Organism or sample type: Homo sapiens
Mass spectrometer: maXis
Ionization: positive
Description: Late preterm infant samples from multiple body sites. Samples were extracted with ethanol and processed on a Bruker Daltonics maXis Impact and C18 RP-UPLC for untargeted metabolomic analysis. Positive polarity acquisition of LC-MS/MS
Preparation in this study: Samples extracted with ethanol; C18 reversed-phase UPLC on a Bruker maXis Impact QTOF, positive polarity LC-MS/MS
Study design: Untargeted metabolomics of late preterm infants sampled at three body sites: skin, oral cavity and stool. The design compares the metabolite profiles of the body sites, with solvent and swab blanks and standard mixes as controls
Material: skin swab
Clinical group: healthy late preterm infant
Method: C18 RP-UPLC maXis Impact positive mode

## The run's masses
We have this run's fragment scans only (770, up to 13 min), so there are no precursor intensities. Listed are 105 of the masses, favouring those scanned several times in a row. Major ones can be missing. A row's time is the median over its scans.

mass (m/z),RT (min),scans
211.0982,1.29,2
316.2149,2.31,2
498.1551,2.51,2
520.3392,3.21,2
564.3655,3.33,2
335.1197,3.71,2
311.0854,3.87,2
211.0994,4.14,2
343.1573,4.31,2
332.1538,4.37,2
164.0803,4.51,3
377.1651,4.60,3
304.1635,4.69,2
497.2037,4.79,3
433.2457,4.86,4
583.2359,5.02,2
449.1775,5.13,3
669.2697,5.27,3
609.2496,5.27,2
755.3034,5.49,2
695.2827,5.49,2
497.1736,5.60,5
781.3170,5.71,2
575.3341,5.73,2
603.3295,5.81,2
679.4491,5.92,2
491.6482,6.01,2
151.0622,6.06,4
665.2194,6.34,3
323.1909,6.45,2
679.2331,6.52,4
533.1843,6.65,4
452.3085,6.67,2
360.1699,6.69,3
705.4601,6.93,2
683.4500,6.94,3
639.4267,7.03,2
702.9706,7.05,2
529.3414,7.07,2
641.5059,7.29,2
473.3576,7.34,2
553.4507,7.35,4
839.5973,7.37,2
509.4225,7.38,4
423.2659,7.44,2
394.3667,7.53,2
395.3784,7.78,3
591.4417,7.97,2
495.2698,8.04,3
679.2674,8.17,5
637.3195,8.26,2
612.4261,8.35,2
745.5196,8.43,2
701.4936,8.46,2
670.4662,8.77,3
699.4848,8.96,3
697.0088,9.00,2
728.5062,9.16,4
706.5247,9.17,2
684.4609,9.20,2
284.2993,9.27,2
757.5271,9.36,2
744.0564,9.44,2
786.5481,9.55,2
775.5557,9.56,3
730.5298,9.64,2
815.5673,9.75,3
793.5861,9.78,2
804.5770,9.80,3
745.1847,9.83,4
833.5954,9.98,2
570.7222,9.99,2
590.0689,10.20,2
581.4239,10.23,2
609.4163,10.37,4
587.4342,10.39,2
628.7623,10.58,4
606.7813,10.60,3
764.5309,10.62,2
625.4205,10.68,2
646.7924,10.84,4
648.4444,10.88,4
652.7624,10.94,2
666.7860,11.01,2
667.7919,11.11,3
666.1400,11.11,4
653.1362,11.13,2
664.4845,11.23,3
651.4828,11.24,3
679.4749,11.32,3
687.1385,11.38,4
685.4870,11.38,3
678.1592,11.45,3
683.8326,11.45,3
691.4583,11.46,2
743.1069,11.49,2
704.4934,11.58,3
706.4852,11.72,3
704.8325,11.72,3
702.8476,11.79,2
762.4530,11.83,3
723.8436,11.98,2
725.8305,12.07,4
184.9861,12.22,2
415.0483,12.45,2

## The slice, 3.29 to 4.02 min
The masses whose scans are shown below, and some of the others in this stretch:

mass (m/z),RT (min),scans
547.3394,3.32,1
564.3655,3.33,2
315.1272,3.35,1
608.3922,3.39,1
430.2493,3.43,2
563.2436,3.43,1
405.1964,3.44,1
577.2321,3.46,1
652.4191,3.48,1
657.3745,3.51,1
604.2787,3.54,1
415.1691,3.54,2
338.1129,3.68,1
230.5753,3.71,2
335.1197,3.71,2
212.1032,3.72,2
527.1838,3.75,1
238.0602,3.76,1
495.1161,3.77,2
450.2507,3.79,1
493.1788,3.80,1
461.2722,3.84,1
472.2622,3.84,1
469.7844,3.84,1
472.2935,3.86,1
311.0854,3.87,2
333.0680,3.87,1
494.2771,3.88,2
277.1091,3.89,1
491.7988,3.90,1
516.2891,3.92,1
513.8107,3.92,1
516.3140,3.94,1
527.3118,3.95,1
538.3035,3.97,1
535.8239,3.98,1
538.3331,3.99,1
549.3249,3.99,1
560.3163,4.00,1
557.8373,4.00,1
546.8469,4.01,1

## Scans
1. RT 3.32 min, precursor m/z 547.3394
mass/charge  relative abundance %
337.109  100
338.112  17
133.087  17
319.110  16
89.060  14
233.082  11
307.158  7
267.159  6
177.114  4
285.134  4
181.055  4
Ion formula C24H51O13+; adduct and structure open. Some main peaks are unassigned, so the spectrum may be mixed.

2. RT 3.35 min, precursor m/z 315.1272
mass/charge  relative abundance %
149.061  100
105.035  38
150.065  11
[M+H]+ of C18H18O5; best candidate, uncertain: Diethylene glycol dibenzoate, O=C(OCCOCCOC(=O)c1ccccc1)c1ccccc1.
Annotated peaks: 105.035 C7H5O+ | 149.061 C9H9O2+
Ranked candidates for C18H18O5 [M+H]+: 0.56 Diethylene glycol dibenzoate, O=C(OCCOCCOC(=O)c1ccccc1)c1ccccc1 | 0.44 other

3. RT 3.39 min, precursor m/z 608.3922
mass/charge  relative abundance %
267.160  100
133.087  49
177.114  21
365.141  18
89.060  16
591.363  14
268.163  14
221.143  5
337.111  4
Likely HO-PEG13-OH, OCCOCCOCCOCCOCCOCCOCCOCCOCCOCCOCCOCCOCCO (C26H54O14, [M+NH4]+). A better scan would help confirm this.
Annotated peaks: 89.060 C4H9O2+ | 133.087 C6H13O3+ | 177.114 C8H17O4+ | 267.160 C15H23O4+ | 591.363 C26H55O14+
Ranked candidates for C26H54O14 [M+NH4]+: 0.82 HO-PEG13-OH, OCCOCCOCCOCCOCCOCCOCCOCCOCCOCCOCCOCCOCCO | 0.18 other

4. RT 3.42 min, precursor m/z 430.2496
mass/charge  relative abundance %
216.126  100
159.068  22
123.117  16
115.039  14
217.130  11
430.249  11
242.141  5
Likely COC(=O)CCC(=O)OCCN1C(C)(C)CC(OC(=O)CCC(=O)OC)CC1(C)C (C21H35NO8, [M+H]+). Class: Carboxylic acids and derivatives.
Annotated peaks: 115.039 C5H7O3+ | 123.117 C9H15+ | 216.126 C10H18NO4+ | 242.141 C12H20NO4+ | 430.249 C21H36NO8+ (precursor)
Ranked candidates for C21H35NO8 [M+H]+: 0.78 COC(=O)CCC(=O)OCCN1C(C)(C)CC(OC(=O)CCC(=O)OC)CC1(C)C | 0.22 other

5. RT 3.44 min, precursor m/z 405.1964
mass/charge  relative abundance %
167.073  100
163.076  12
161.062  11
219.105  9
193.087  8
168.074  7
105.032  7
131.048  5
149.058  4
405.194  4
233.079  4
Ion C22H29O7+, likely [M+H]+ of C22H28O7; structure open.
Annotated peaks: 105.032 C7H5O+ | 131.048 C9H7O+ | 163.076 C10H11O2+ | 167.073 C9H11O3+ | 193.087 C11H13O3+ | 233.079 C13H13O4+ | 405.194 C22H29O7+ (precursor)
Ranked candidates: 0.09 COc1cc(CCC(=O)CC(O)CCc2cc(OC)c(O)c(OC)c2)ccc1O as [M+H]+ | 0.04 5,5'-Dimethoxysecoisolariciresinol, COc1cc(CC(CO)C(CO)Cc2cc(OC)c(O)c(OC)c2)cc(OC)c1O as [M+H-H2O]+ | 0.04 COc1cc(CC(O)C(O)CC(O)CCc2cc(OC)c(O)c(OC)c2)ccc1O as [M+H-H2O]+ | 0.83 other

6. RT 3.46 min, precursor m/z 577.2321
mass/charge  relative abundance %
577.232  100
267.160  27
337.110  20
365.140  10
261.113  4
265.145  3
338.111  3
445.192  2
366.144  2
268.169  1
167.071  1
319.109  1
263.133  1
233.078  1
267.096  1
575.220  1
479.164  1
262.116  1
Tentative composition C27H38NaO12+.
Annotated peaks: 167.071 C9H11O3+ | 233.078 C11H14NaO4+ | 265.145 C15H21O4+ | 445.192 C24H29O8+ | 577.232 C27H38NaO12+ (precursor)
Ranked candidates for C27H38O12 [M+Na]+: 0.44 Ssioriside, COc1cc(CC(CO)C(COC2OCC(O)C(O)C2O)Cc2cc(OC)c(O)c(OC)c2)cc(OC)c1O | 0.56 other

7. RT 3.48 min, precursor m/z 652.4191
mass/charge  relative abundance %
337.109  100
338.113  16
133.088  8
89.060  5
Tentative composition C28H62NO15+.

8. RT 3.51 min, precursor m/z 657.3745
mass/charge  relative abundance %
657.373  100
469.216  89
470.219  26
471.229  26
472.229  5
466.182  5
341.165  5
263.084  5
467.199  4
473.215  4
Tentative composition C28H58NaO15+. This ion alone may not settle the call.

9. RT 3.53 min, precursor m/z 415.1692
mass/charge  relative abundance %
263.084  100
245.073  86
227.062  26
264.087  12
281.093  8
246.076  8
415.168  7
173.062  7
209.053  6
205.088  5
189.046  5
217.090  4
Tentative formulas, best first: C22H27N2O4S+ 0.42. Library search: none.

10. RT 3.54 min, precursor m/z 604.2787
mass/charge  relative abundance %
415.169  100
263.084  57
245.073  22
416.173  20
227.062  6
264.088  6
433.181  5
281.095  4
Ion C30H39N5NaO7+, likely [M+Na]+ of C30H39N5O7; structure open. This ion alone may not settle the call.

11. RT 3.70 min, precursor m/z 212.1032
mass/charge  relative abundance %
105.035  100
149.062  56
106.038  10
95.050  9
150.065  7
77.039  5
Tentative formulas, best first: C9H14N3O3+ 0.83. If right, neutral C9H13N3O3, [M+H]+. If C9H14N3O3+: peaks explained: 105.035 C7H5O+, 95.050 C6H7O+, 77.039 C6H5+. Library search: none.

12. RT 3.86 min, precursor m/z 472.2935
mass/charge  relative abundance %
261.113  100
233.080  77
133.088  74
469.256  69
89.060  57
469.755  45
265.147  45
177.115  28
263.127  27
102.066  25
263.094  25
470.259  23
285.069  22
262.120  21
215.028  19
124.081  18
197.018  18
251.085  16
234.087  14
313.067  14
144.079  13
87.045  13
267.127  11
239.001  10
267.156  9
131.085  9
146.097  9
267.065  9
Tentative composition C24H42NO8+. A better scan would help confirm this.

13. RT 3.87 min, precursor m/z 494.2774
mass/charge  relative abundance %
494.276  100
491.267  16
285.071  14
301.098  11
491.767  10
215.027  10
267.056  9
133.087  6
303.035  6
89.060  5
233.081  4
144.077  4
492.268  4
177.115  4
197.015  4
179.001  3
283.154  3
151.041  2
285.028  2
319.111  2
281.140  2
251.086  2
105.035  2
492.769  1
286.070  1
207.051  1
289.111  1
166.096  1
Tentative composition C24H41NNaO8+. This ion alone may not settle the call.

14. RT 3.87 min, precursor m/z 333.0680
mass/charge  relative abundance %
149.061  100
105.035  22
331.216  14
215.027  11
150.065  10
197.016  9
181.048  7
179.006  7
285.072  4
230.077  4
Tentative formulas, best first: C13H14N2NaO7+ 0.08. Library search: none.

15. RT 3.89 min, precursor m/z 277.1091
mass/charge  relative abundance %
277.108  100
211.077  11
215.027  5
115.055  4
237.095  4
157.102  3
Tentative composition C15H17O5+. A better scan would help confirm this.
Annotated peaks: 115.055 C9H7+ | 157.102 C12H13+ | 211.077 C14H11O2+ | 277.108 C15H17O5+ (precursor)

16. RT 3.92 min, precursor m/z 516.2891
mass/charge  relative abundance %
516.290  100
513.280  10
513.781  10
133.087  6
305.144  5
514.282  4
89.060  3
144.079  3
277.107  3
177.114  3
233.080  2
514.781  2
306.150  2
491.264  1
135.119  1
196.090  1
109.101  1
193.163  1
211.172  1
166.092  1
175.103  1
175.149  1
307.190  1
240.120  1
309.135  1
Small ions: 135.119 C10H15+, 89.060 C4H9O2+. Often a marker: 89.060 (polyethylene glycol unit); isomers are possible. No formula scored well. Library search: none.

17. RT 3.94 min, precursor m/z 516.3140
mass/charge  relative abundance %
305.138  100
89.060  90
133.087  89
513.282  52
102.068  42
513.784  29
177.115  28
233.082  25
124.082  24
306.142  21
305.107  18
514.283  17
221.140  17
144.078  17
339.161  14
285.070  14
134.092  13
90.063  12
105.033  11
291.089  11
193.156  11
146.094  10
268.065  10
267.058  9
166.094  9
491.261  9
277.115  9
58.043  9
Tentative composition C26H46NO9+. A better scan would help confirm this.
Annotated peaks: 89.060 C4H9O2+ | 105.033 C7H5O+ | 133.087 C6H13O3+ | 221.140 C10H21O5+ | 233.082 C13H13O4+ | 268.065 C8H14NO9+

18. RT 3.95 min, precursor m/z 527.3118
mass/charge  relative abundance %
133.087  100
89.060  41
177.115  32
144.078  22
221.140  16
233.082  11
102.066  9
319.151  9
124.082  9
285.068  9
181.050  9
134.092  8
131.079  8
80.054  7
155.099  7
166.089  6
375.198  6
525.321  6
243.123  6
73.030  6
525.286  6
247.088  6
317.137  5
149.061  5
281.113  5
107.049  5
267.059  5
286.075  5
Tentative composition C24H47O12+. A better scan would help confirm this.
Annotated peaks: 73.030 C3H5O2+ | 89.060 C4H9O2+ | 107.049 C7H7O+ | 133.087 C6H13O3+ | 149.061 C9H9O2+ | 181.050 C9H9O4+ | 221.140 C10H21O5+ | 233.082 C13H13O4+ | 243.123 C12H19O5+

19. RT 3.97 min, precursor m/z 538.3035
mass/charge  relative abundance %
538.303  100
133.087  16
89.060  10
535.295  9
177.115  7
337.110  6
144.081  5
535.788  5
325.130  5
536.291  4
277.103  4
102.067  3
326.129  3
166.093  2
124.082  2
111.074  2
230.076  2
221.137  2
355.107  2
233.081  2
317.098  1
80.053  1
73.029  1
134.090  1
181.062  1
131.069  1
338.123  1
Tentative composition C26H45NNaO9+. This ion alone may not settle the call.
Annotated peaks: 73.029 C3H5O2+ | 89.060 C4H9O2+ | 131.069 C6H11O3+ | 133.087 C6H13O3+ | 221.137 C10H21O5+ | 338.123 C14H21NNaO7+ | 538.303 C26H45NNaO9+ (precursor)

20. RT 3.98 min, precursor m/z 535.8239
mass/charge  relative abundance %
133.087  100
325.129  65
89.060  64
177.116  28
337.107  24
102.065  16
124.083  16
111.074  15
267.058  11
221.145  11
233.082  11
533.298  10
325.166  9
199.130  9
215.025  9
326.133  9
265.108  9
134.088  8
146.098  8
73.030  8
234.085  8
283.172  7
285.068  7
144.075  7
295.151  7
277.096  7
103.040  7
Small ions: 144.075 C5H10N3O2+, 89.060 C4H9O2+, 73.030 C3H5O2+. Often a marker: 89.060 (polyethylene glycol unit); isomers are possible. No formula scored well. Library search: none.

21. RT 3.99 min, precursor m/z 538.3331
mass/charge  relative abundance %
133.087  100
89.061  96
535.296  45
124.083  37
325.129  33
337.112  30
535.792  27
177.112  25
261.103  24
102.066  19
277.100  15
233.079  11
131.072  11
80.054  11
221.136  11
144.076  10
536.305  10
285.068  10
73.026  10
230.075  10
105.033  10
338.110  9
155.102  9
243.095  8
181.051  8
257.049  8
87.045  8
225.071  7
Small ions: 89.061 C4H9O2+, 87.045 C4H7O2+. Often a marker: 89.061 (polyethylene glycol unit); isomers are possible. No formula scored well. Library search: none.

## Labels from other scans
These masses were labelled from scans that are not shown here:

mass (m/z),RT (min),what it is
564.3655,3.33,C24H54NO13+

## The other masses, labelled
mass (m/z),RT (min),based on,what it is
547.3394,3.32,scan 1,probably C24H51O13+ (the spectrum may be mixed)
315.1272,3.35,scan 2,"tentatively Diethylene glycol dibenzoate, C18H18O5 [M+H]+, usually a lab contaminant"
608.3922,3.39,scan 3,"likely HO-PEG13-OH, C26H54O14 [M+NH4]+, usually a lab contaminant"
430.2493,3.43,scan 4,"likely COC(=O)CCC(=O)OCCN1C(C)(C)CC(OC(=O)CCC(=O)OC)CC1(C)C, C21H35NO8 [M+H]+, usually a lab contaminant"
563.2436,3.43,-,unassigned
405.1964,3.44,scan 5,probably C22H28O7 [M+H]+
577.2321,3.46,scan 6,tentatively C27H38NaO12+
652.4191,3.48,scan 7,tentatively C28H62NO15+
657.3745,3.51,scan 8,tentatively C28H58NaO15+
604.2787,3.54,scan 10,probably C30H39N5O7 [M+Na]+
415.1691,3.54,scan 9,unassigned
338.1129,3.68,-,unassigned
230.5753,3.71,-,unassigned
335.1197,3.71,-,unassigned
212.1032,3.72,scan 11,unassigned
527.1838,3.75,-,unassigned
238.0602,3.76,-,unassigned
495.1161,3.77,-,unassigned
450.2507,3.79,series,"likely an ethoxylated polymer, one of a series 44.026 Da apart in neutral mass"
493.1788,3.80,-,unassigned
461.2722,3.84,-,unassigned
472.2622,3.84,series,"likely an ethoxylated polymer, one of a series 44.026 Da apart in neutral mass"
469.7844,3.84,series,"likely an ethoxylated polymer, one of a series 44.026 Da apart in neutral mass"
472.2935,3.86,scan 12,tentatively C24H42NO8+
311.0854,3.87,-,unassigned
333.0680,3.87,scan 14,unassigned
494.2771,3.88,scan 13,"tentatively C24H41NNaO8+, in a PEG-type series, so probably a contaminant"
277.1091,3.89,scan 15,tentatively C15H17O5+
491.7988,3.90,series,"likely an ethoxylated polymer, one of a series 44.026 Da apart in neutral mass"
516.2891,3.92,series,"likely an ethoxylated polymer, one of a series 44.026 Da apart in neutral mass"
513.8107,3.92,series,"likely an ethoxylated polymer, one of a series 44.026 Da apart in neutral mass"
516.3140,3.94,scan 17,tentatively C26H46NO9+
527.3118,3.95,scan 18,tentatively C24H47O12+
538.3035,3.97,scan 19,"tentatively C26H45NNaO9+, in a PEG-type series, so probably a contaminant"
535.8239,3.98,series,"likely an ethoxylated polymer, one of a series 44.026 Da apart in neutral mass"
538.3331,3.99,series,"likely an ethoxylated polymer, one of a series 44.026 Da apart in neutral mass"
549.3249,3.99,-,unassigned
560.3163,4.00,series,"likely an ethoxylated polymer, one of a series 44.026 Da apart in neutral mass"
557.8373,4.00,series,"likely an ethoxylated polymer, one of a series 44.026 Da apart in neutral mass"
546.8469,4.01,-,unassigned